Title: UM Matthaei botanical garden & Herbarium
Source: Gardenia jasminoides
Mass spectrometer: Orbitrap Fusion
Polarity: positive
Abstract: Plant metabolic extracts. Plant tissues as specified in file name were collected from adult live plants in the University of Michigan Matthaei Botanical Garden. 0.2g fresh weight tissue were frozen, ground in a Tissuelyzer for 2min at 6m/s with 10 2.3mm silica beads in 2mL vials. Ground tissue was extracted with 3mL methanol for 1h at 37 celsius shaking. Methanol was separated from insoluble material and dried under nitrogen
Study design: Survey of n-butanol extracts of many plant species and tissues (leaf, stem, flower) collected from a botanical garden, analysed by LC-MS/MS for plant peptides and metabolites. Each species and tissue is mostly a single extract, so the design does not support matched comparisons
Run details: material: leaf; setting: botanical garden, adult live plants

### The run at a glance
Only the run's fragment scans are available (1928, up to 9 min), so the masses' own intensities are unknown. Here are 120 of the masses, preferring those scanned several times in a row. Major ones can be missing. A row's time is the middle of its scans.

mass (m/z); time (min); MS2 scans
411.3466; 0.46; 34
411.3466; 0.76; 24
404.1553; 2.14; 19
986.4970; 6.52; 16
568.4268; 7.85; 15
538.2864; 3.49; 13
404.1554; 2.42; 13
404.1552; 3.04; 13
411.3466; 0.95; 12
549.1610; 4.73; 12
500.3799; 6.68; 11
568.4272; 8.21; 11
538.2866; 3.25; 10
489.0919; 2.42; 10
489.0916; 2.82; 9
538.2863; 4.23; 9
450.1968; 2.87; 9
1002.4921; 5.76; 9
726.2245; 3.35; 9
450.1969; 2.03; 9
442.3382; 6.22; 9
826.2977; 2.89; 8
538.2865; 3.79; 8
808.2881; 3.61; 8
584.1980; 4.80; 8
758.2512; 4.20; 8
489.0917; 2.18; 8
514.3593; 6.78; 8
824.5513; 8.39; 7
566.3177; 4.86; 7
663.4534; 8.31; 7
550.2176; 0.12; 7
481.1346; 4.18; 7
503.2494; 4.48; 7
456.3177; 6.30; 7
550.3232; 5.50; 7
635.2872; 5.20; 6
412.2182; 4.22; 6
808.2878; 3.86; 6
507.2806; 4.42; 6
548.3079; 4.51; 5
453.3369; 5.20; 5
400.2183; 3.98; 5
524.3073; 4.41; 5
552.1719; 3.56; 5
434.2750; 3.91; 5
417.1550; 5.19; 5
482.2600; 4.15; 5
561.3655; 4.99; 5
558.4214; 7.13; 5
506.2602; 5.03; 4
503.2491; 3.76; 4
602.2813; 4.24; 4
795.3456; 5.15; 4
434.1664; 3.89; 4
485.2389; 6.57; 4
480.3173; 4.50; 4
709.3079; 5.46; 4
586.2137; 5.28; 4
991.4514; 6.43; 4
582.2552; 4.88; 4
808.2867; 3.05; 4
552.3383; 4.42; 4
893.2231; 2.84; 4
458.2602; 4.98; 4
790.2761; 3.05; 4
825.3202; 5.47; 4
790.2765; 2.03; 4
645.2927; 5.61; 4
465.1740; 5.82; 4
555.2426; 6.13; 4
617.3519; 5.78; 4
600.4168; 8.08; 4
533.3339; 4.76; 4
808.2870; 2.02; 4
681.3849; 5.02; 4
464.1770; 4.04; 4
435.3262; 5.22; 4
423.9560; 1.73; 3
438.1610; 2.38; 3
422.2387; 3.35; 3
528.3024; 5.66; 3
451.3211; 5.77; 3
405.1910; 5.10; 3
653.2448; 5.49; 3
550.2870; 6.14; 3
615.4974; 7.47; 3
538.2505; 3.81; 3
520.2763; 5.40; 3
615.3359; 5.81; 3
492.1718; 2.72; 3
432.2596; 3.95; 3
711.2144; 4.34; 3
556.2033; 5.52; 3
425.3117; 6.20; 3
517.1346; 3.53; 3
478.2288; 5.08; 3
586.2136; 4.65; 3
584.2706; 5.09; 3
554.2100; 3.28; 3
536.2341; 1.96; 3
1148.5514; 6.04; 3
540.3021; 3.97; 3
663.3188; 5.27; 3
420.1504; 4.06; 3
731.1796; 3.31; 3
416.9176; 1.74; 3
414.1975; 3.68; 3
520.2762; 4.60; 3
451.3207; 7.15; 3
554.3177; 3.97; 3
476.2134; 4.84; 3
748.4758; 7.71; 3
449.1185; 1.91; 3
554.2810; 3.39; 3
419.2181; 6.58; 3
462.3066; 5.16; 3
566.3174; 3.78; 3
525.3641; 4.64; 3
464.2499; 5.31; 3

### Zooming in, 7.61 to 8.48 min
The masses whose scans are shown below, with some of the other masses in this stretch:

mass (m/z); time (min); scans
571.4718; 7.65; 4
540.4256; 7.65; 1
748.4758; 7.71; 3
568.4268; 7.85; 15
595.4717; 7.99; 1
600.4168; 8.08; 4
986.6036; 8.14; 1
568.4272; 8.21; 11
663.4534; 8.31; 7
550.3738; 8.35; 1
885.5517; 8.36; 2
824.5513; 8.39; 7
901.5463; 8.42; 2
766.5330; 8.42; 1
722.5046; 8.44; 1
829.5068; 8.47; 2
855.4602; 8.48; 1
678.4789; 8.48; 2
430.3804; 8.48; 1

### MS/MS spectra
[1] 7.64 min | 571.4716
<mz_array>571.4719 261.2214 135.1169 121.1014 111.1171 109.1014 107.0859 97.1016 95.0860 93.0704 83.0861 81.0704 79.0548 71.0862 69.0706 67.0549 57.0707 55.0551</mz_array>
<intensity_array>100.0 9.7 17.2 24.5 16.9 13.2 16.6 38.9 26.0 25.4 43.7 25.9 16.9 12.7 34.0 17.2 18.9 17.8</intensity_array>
Ion formula probably C37H63O4+.

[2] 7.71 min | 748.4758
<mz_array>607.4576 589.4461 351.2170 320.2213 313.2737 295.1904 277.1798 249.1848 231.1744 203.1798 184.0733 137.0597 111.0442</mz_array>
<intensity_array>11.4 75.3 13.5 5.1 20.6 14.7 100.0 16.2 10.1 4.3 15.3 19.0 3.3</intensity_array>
Ion formula probably C38H71NO11P+. Confidence 0.52.

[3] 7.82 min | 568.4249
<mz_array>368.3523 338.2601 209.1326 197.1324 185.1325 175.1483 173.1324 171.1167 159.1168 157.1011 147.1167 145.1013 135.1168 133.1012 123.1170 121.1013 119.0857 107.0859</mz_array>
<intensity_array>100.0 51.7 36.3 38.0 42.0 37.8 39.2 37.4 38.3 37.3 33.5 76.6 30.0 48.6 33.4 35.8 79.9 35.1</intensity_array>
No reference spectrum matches. Tentative formulas, best first: C29H62NO7S+ 0.11. Low-mass fragments fit 173.1324 C13H17+, 159.1168 C12H15+, 145.1013 C11H13+, 133.1012 C10H13+, 119.0857 C9H11+.

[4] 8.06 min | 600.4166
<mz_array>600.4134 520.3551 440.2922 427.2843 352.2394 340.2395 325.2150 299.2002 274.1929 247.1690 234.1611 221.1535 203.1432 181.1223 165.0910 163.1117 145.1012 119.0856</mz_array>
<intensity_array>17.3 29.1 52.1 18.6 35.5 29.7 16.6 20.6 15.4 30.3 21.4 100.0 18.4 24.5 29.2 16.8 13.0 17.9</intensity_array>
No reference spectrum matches. No formula scored well. Low-mass fragments fit 163.1117 C11H15O+, 145.1012 C11H13+, 119.0856 C9H11+.

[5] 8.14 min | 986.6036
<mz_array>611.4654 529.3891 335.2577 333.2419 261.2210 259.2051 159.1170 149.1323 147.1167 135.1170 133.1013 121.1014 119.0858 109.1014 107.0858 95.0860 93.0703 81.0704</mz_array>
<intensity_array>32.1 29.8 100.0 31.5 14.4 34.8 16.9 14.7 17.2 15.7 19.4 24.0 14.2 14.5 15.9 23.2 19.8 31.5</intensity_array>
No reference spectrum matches. No formula scored well. Low-mass fragments fit 133.1013 C10H13+, 121.1014 C9H13+, 95.0860 C7H11+, 93.0703 C7H9+, 81.0704 C6H9+.

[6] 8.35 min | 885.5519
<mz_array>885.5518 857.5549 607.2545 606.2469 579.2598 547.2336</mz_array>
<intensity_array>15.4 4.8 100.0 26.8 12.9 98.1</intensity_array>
[M+H]+ of C55H72N4O6; a weak lead is Pheophytin-b, C=Cc1c(C)c2cc3nc(c4c5[nH]c(cc6nc(cc1[nH]2)C(C=O)=C6CC)c(C)c5C(=O)C4C(=O)OC)C(CCC(=O)OCC=C(C)CCCC(C)CCCC(C)CCCC(C)C)C3C or something close to it. Confidence 0.67. Likely class: Tetrapyrroles and derivatives.

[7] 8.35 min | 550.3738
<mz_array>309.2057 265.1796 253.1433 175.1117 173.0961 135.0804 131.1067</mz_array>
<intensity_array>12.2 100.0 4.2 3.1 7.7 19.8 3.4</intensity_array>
Tentatively CCCCOCCOCC(O)COc1ccc(C(C)(C)c2ccc(OCC(O)COCCCC)cc2)cc1 (C31H48O7, [M+NH4]+). Confidence 0.65. Likely class: Benzene and substituted derivatives.
Possible structures for C31H48O7 [M+NH4]+ (probability):
  CCCCOCCOCC(O)COc1ccc(C(C)(C)c2ccc(OCC(O)COCCCC)cc2)cc1: 65%
  CC(C)COCCOCC(O)COc1ccc(C(C)(C)c2ccc(OCC(O)COCC(C)C)cc2)cc1 (in silico): 3%
  something else: 32%

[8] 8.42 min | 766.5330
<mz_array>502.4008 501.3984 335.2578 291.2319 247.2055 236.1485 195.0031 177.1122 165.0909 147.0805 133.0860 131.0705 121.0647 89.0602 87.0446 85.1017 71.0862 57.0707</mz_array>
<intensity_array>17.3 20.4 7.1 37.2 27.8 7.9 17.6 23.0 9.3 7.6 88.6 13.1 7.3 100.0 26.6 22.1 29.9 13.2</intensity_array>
[M+NH4]+ of C39H72O13; a weak lead is CCCCCCCCCc1ccc(OCCOCCOCCOCCOCCOCCOCCOCCOCCOCCOCCOCCO)cc1 or something close to it. Confidence 0.52.
Possible structures for C39H72O13 [M+NH4]+ (probability):
  CCCCCCCCCc1ccc(OCCOCCOCCOCCOCCOCCOCCOCCOCCOCCOCCOCCO)cc1: 33%
  CCCCCCC(C)(C)c1ccc(OCCOCCOCCOCCOCCOCCOCCOCCOCCOCCOCCOCCO)cc1: 4%
  something else: 63%

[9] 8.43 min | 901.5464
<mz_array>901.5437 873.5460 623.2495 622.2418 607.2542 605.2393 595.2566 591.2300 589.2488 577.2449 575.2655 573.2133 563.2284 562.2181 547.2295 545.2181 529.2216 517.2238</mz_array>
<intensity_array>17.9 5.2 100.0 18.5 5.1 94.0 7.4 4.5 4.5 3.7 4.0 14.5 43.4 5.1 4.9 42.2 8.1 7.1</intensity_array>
Ion formula probably C55H73N4O7+. Confidence 0.64.
Possible structures for C55H72N4O7 [M+H]+ (probability):
  C=Cc1c(C)c2cc3nc(c4c5[nH]c(cc6nc(cc1[nH]2)C(C=O)=C6CC)c(C)c5C(=O)C4(O)C(=O)OC)C(CCC(=O)OCC=C(C)CCCC(C)CCCC(C)CCCC(C)C)C3C: 43%
  something else: 57%

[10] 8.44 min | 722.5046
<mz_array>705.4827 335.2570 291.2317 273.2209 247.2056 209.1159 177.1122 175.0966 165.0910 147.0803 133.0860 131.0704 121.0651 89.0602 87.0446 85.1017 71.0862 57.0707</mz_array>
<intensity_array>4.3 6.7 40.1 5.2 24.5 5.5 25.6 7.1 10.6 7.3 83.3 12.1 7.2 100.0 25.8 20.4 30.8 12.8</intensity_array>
[M+NH4]+ of C37H68O12; a weak lead is CCCCCCCCCc1ccc(OCCOCCOCCOCCOCCOCCOCCOCCOCCOCCOCCO)cc1 or something close to it. Confidence 0.53. Likely class: Phenol ethers.
Possible structures for C37H68O12 [M+NH4]+ (probability):
  CCCCCCCCCc1ccc(OCCOCCOCCOCCOCCOCCOCCOCCOCCOCCOCCO)cc1: 37%
  CCCCCCC(C)(C)c1ccc(OCCOCCOCCOCCOCCOCCOCCOCCOCCOCCOCCO)cc1: 11%
  CCC(C)CCC(CC)c1ccc(OCCOCCOCCOCCOCCOCCOCCOCCOCCOCCOCCO)cc1: 6%
  something else: 46%

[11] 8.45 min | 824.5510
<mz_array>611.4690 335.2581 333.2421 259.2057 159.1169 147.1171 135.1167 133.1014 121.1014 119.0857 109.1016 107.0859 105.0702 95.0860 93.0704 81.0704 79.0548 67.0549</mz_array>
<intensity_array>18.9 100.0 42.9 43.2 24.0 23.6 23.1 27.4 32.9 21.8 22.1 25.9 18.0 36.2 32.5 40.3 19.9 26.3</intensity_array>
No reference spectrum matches. No formula scored well. Low-mass fragments fit 133.1014 C10H13+, 121.1014 C9H13+, 95.0860 C7H11+, 93.0704 C7H9+, 81.0704 C6H9+.

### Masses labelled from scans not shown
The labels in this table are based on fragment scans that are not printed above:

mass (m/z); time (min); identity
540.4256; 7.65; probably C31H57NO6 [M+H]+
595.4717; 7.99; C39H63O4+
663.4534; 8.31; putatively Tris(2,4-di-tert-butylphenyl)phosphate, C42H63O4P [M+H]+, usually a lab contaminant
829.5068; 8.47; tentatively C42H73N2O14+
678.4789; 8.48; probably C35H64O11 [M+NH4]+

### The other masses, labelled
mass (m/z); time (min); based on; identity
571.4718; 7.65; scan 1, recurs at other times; tentatively C37H63O4+ (perhaps background, or a peak's tail)
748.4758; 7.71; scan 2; tentatively C38H71NO11P+
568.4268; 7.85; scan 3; unknown
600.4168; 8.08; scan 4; unknown
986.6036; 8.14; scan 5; unknown
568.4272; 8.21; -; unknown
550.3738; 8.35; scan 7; tentatively CCCCOCCOCC(O)COc1ccc(C(C)(C)c2ccc(OCC(O)COCCCC)cc2)cc1, C31H48O7 [M+NH4]+, usually a lab contaminant
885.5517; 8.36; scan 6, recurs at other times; tentatively Pheophytin-b or an isomer, C55H72N4O6 [M+H]+ (perhaps background, or a peak's tail)
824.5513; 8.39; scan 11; unknown
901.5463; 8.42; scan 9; tentatively C55H73N4O7+
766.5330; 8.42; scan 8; tentatively CCCCCCCCCc1ccc(OCCOCCOCCOCCOCCOCCOCCOCCOCCOCCOCCOCCO)cc1 or an isomer, C39H72O13 [M+NH4]+, usually a lab contaminant
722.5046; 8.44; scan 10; tentatively CCCCCCCCCc1ccc(OCCOCCOCCOCCOCCOCCOCCOCCOCCOCCOCCO)cc1 or an isomer, C37H68O12 [M+NH4]+, usually a lab contaminant
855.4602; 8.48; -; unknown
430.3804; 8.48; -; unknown